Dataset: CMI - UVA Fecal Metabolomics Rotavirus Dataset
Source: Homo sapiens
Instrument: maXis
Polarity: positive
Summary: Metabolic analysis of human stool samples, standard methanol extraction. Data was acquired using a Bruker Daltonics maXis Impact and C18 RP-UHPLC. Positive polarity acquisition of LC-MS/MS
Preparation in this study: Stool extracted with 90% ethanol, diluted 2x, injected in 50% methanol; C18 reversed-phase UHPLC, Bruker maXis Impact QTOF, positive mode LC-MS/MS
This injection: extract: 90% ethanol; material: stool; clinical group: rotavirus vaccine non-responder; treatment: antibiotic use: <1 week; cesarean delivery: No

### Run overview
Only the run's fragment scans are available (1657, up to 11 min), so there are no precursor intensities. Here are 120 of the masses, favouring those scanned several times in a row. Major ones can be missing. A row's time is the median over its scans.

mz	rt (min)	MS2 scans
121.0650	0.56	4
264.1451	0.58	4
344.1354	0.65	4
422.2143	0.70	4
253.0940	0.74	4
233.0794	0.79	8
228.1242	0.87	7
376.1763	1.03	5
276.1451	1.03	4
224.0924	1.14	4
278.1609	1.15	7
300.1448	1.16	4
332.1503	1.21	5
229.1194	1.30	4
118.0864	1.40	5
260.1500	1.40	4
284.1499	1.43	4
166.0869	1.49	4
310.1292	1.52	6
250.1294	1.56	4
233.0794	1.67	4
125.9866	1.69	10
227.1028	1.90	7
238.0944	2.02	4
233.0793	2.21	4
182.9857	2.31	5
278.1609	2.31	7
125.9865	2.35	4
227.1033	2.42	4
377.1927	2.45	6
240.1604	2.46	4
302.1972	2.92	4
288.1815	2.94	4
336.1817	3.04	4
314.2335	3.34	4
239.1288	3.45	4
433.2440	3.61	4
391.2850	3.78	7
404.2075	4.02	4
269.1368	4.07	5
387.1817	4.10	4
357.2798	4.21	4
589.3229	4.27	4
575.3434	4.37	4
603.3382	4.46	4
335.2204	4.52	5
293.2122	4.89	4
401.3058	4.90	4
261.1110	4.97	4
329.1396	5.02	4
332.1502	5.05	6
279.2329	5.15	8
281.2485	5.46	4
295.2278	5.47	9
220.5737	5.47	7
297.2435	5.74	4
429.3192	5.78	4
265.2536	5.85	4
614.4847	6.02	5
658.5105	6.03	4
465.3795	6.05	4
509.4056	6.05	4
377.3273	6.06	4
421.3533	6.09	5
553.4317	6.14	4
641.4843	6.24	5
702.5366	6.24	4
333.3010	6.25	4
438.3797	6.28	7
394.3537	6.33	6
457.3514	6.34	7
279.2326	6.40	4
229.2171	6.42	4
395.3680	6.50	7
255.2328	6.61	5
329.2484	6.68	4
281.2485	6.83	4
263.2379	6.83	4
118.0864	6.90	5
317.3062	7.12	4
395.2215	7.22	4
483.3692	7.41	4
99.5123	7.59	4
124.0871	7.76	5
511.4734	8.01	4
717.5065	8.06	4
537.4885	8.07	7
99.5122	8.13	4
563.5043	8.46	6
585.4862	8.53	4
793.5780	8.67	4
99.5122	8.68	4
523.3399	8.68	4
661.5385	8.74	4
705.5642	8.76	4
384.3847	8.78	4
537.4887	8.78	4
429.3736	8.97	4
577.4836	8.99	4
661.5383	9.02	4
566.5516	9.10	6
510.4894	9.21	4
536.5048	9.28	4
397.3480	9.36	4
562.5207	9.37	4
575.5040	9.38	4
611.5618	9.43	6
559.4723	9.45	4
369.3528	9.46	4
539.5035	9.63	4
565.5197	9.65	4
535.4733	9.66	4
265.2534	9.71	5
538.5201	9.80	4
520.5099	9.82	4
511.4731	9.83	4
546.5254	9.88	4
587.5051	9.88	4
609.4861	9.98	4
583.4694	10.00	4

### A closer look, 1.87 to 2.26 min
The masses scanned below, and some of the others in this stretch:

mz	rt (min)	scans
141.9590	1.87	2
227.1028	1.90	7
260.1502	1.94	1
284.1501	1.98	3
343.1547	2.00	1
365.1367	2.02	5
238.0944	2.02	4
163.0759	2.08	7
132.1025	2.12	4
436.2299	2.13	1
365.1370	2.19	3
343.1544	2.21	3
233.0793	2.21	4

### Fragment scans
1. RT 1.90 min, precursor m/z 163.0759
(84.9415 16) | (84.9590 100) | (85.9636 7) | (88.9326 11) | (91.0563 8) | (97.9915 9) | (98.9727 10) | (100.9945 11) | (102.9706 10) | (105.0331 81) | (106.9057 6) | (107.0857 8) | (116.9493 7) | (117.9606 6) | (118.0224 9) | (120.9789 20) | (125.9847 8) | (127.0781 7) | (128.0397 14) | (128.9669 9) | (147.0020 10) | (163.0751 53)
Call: The ion is C10H11O2+. May be an in-source fragment. Some main peaks are unassigned, so the spectrum may be mixed.

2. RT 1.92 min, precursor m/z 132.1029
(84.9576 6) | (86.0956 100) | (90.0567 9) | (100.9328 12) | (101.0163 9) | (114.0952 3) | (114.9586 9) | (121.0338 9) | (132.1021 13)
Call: The ion is C6H14NO2+. This scan alone may not settle the call.

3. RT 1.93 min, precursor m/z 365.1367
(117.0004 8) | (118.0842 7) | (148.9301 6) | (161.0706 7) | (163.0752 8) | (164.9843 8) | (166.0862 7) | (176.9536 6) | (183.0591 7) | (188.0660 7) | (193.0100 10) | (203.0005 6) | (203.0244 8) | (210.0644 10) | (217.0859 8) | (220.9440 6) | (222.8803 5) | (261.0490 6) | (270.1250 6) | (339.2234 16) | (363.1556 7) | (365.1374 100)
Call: Tentative composition C20H22NaO5+. This scan alone may not settle the call.

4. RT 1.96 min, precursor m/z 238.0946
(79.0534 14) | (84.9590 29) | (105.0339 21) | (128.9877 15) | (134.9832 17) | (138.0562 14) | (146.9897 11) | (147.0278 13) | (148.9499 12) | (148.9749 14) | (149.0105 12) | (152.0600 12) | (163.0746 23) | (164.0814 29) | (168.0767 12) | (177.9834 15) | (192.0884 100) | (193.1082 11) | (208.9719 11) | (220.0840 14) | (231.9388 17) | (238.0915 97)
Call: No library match. Ranked ion formulas (unconfirmed): C9H12N5O3+, score 0.73. The first would be C9H11N5O3 as [M+H]+. Assuming C9H12N5O3+: fragments: 220.0840 C9H10N5O2+, 192.0884 C8H10N5O+, 168.0767 C7H10N3O2+, 164.0814 C8H10N3O+, 138.0562 C7H8NO2+, 79.0534 C6H7+. Mass differences fit H2O to 220.0840, CH2O2 to 192.0884.

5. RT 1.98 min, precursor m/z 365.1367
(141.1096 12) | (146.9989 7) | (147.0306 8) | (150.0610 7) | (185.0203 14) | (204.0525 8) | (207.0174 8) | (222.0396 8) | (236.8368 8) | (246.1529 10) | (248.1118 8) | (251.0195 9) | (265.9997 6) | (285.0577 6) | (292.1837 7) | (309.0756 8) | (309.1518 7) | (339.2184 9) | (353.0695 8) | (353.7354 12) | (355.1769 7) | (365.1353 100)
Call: Tentative composition C20H22NaO5+.

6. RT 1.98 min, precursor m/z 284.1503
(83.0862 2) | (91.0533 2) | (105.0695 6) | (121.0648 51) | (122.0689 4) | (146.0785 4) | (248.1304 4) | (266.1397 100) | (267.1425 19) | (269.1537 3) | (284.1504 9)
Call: Ion C14H22NO5+, likely [M+H]+ of C14H21NO5; structure open.
Peak assignments: 105.0695: C8H9+; 121.0648: C8H9O+; 266.1397: C14H20NO4+ loss of H2O; 284.1504: C14H22NO5+ (precursor)

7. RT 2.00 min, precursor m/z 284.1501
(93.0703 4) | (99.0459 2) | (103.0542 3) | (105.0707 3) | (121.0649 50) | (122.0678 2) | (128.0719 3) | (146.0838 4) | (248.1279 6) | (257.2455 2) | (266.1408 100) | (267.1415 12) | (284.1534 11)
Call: The ion is C14H22NO5+. This scan alone may not settle the call.

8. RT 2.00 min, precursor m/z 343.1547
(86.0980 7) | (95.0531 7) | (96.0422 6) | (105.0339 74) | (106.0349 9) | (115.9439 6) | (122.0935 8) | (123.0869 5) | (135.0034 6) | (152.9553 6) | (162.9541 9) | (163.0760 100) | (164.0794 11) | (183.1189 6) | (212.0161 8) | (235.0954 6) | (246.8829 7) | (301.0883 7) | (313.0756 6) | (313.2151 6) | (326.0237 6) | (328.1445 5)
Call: [M+H]+ of C20H22O5; best candidate, uncertain: Di(propylene glycol) dibenzoate, CC(COCC(C)OC(=O)c1ccccc1)OC(=O)c1ccccc1. Class: Benzene and substituted derivatives.
Structure candidates for C20H22O5 [M+H]+, most likely first: Di(propylene glycol) dibenzoate, CC(COCC(C)OC(=O)c1ccccc1)OC(=O)c1ccccc1 0.52; 3-(3-benzoyloxypropoxy)propyl benzoate, O=C(OCCCOCCCOC(=O)c1ccccc1)c1ccccc1 0.09; 2-(2-benzoyloxypropoxy)propyl benzoate, CC(COC(=O)c1ccccc1)OCC(C)OC(=O)c1ccccc1 0.06; something else 0.33
Peak assignments: 105.0339: C7H5O+; 163.0760: C10H11O2+

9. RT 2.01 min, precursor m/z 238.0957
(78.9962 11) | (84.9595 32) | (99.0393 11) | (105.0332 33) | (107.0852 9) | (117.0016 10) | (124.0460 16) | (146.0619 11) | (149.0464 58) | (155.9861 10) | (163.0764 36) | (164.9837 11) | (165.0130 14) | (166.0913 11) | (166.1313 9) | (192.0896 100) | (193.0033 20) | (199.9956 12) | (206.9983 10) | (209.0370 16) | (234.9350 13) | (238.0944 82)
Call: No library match. No formula scored well. Mass differences fit CH2O2 to 192.0896. By mass alone: 107.0852 C8H11+.

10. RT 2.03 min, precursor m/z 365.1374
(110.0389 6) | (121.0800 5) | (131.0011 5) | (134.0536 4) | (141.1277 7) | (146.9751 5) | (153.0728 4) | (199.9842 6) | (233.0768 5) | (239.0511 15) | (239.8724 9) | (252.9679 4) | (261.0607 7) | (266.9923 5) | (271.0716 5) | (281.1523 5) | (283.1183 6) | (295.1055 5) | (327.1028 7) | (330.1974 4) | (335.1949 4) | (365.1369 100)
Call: The ion is C20H22NaO5+. Another ion of the same compound would help confirm this.

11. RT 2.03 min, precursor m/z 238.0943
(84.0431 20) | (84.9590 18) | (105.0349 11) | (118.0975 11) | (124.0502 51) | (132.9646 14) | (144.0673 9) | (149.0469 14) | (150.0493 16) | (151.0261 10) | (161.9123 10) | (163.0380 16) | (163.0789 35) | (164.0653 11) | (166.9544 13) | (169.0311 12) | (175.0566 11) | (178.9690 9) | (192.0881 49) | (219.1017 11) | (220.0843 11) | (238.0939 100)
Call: Tentative composition C9H12N5O3+.

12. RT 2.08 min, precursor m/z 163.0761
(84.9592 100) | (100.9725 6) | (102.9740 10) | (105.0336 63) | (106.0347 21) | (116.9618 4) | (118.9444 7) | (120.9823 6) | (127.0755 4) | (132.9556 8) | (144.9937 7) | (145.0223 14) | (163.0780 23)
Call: The ion is C10H11O2+. Some main peaks are unassigned, so the spectrum may be mixed.

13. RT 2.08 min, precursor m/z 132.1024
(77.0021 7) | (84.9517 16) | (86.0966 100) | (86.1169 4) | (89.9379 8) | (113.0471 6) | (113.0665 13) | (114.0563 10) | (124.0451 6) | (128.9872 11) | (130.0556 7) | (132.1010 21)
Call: Ion C6H14NO2+, likely [M+H]+ of C6H13NO2; structure open. Class: Carboxylic acids and derivatives.
Structure candidates for C6H13NO2 [M+H]+, most likely first: Isoleucine, CCC(C)C(N)C(=O)O 0.21; Leucine, CC(C)CC(N)C(=O)O 0.05; something else 0.74
Peak assignments: 86.0966: C5H12N+ loss of CH2O2; 132.1010: C6H14NO2+ (precursor)

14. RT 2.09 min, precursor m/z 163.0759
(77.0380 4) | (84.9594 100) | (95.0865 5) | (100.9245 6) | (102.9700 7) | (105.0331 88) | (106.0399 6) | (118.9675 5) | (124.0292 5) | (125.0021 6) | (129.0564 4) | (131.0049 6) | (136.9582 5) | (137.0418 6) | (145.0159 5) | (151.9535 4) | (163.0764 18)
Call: The ion is C10H11O2+.

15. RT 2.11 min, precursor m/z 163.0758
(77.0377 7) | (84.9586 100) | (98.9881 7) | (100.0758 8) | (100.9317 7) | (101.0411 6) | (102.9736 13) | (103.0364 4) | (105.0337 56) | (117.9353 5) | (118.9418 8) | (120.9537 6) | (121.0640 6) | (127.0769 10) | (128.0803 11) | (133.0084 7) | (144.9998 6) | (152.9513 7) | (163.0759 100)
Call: The ion is C10H11O2+.

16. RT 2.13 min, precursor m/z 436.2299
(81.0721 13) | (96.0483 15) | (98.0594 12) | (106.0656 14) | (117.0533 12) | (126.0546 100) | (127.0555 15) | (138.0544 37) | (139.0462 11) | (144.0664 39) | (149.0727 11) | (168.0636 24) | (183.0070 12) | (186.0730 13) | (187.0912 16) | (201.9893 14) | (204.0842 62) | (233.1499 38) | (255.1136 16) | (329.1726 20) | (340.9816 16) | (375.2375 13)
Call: Tentative composition C18H34N3O9+.
Peak assignments: 98.0594: C5H8NO+; 106.0656: C7H8N+; 126.0546: C6H8NO2+; 138.0544: C7H8NO2+; 144.0664: C6H10NO3+; 186.0730: C3H12N3O6+; 233.1499: C10H21N2O4+; 329.1726: C15H25N2O6+

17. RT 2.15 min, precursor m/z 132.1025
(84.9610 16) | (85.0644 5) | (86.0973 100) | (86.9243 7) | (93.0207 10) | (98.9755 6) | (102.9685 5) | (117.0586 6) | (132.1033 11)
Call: Tentatively Leucine, CC(C)CC(N)C(=O)O or a related isomer (C6H13NO2, [M+H]+). Class: Carboxylic acids and derivatives.
Peak assignments: 85.0644: C5H9O+ loss of CH5NO; 86.0973: C5H12N+ loss of CH2O2; 132.1033: C6H14NO2+ (precursor)

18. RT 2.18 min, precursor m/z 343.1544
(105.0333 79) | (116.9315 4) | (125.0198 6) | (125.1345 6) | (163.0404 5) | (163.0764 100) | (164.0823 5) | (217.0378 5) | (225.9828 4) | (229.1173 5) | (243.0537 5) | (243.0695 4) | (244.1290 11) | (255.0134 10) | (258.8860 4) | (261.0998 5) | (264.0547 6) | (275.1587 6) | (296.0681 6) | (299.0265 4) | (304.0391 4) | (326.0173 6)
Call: Likely Di(propylene glycol) dibenzoate, CC(COCC(C)OC(=O)c1ccccc1)OC(=O)c1ccccc1 or a close isomer (C20H22O5, [M+H]+).
Structure candidates for C20H22O5 [M+H]+, most likely first: Di(propylene glycol) dibenzoate, CC(COCC(C)OC(=O)c1ccccc1)OC(=O)c1ccccc1 0.42; 2-(2-benzoyloxypropoxy)propyl benzoate, CC(COC(=O)c1ccccc1)OCC(C)OC(=O)c1ccccc1 0.26; 3-(3-benzoyloxypropoxy)propyl benzoate, O=C(OCCCOCCCOC(=O)c1ccccc1)c1ccccc1 0.10; 3-(2-benzoyloxypropoxy)propyl benzoate, CC(COCCCOC(=O)c1ccccc1)OC(=O)c1ccccc1 0.03; something else 0.19
Peak assignments: 105.0333: C7H5O+; 163.0764: C10H11O2+

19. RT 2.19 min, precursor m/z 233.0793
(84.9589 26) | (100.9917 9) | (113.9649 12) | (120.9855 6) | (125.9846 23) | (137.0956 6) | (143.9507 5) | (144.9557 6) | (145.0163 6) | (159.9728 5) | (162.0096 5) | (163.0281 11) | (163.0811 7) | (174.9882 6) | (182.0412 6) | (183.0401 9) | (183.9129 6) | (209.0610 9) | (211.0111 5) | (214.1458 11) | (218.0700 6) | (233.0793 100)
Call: Tentative composition C11H14NaO4+. This scan alone may not settle the call.

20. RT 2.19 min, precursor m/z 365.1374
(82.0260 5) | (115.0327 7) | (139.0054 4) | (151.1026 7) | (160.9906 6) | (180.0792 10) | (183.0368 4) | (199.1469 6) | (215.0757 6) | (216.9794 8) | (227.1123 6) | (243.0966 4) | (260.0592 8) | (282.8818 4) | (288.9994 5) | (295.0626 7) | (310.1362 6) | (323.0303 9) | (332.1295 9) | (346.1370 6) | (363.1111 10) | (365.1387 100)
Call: Tentative composition C20H22NaO5+. This scan alone may not settle the call.

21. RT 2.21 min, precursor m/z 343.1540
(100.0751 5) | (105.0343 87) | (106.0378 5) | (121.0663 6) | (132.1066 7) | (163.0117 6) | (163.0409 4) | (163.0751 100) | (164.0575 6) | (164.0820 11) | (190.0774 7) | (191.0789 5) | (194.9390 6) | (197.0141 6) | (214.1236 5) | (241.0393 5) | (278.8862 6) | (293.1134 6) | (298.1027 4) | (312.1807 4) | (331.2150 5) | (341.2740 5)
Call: Tentatively Di(propylene glycol) dibenzoate, CC(COCC(C)OC(=O)c1ccccc1)OC(=O)c1ccccc1 or a related isomer (C20H22O5, [M+H]+).
Structure candidates for C20H22O5 [M+H]+, most likely first: Di(propylene glycol) dibenzoate, CC(COCC(C)OC(=O)c1ccccc1)OC(=O)c1ccccc1 0.42; 2-(2-benzoyloxypropoxy)propyl benzoate, CC(COC(=O)c1ccccc1)OCC(C)OC(=O)c1ccccc1 0.21; 3-(3-benzoyloxypropoxy)propyl benzoate, O=C(OCCCOCCCOC(=O)c1ccccc1)c1ccccc1 0.10; 3-(2-benzoyloxypropoxy)propyl benzoate, CC(COCCCOC(=O)c1ccccc1)OC(=O)c1ccccc1 0.03; something else 0.24
Peak assignments: 105.0343: C7H5O+; 163.0751: C10H11O2+

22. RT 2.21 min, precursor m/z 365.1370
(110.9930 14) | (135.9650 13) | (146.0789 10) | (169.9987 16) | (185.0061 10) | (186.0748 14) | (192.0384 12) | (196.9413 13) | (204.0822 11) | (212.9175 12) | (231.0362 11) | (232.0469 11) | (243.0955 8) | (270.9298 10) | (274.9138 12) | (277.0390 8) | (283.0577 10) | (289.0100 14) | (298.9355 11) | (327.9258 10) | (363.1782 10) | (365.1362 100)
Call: Tentative composition C20H22NaO5+. This scan alone may not settle the call. Some main peaks are unassigned, so the spectrum may be mixed.

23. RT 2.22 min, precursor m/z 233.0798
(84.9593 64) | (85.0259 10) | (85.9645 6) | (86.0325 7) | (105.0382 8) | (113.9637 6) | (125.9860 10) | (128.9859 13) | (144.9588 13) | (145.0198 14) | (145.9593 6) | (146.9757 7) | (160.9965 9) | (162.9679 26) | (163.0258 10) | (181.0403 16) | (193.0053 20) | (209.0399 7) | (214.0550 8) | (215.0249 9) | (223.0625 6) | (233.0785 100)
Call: Tentative composition C11H14NaO4+. Another ion of the same compound would help confirm this. Some main peaks are unassigned, so the spectrum may be mixed.

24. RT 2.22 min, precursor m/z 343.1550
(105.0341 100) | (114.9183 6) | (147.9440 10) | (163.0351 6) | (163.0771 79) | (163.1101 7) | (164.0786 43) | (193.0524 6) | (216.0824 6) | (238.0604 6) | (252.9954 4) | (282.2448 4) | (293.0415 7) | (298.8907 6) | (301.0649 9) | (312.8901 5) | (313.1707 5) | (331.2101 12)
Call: The ion is C20H23O5+. This scan alone may not settle the call. Some main peaks are unassigned, so the spectrum may be mixed.

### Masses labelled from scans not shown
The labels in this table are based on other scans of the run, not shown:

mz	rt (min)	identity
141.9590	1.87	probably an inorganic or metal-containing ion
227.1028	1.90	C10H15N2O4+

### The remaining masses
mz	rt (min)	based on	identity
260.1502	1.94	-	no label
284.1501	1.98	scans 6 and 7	probably C14H21NO5 [M+H]+
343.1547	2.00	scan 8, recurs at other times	tentatively Di(propylene glycol) dibenzoate, C20H22O5 [M+H]+, usually a lab contaminant (perhaps background, or a peak's tail)
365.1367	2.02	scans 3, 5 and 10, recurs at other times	tentatively C20H22NaO5+ (perhaps background, or a peak's tail)
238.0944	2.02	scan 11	tentatively C9H12N5O3+
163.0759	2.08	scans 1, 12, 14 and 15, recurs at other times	probably C10H11O2+ (the spectrum may be mixed) (perhaps background, or a peak's tail)
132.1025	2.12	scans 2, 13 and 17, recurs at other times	tentatively Leucine or an isomer, C6H13NO2 [M+H]+ (perhaps background, or a peak's tail)
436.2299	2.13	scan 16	tentatively C18H34N3O9+
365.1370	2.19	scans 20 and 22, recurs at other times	tentatively C20H22NaO5+ (perhaps background, or a peak's tail)
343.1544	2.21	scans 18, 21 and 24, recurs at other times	likely Di(propylene glycol) dibenzoate or an isomer, C20H22O5 [M+H]+, usually a lab contaminant (perhaps background, or a peak's tail)
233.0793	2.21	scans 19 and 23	tentatively C11H14NaO4+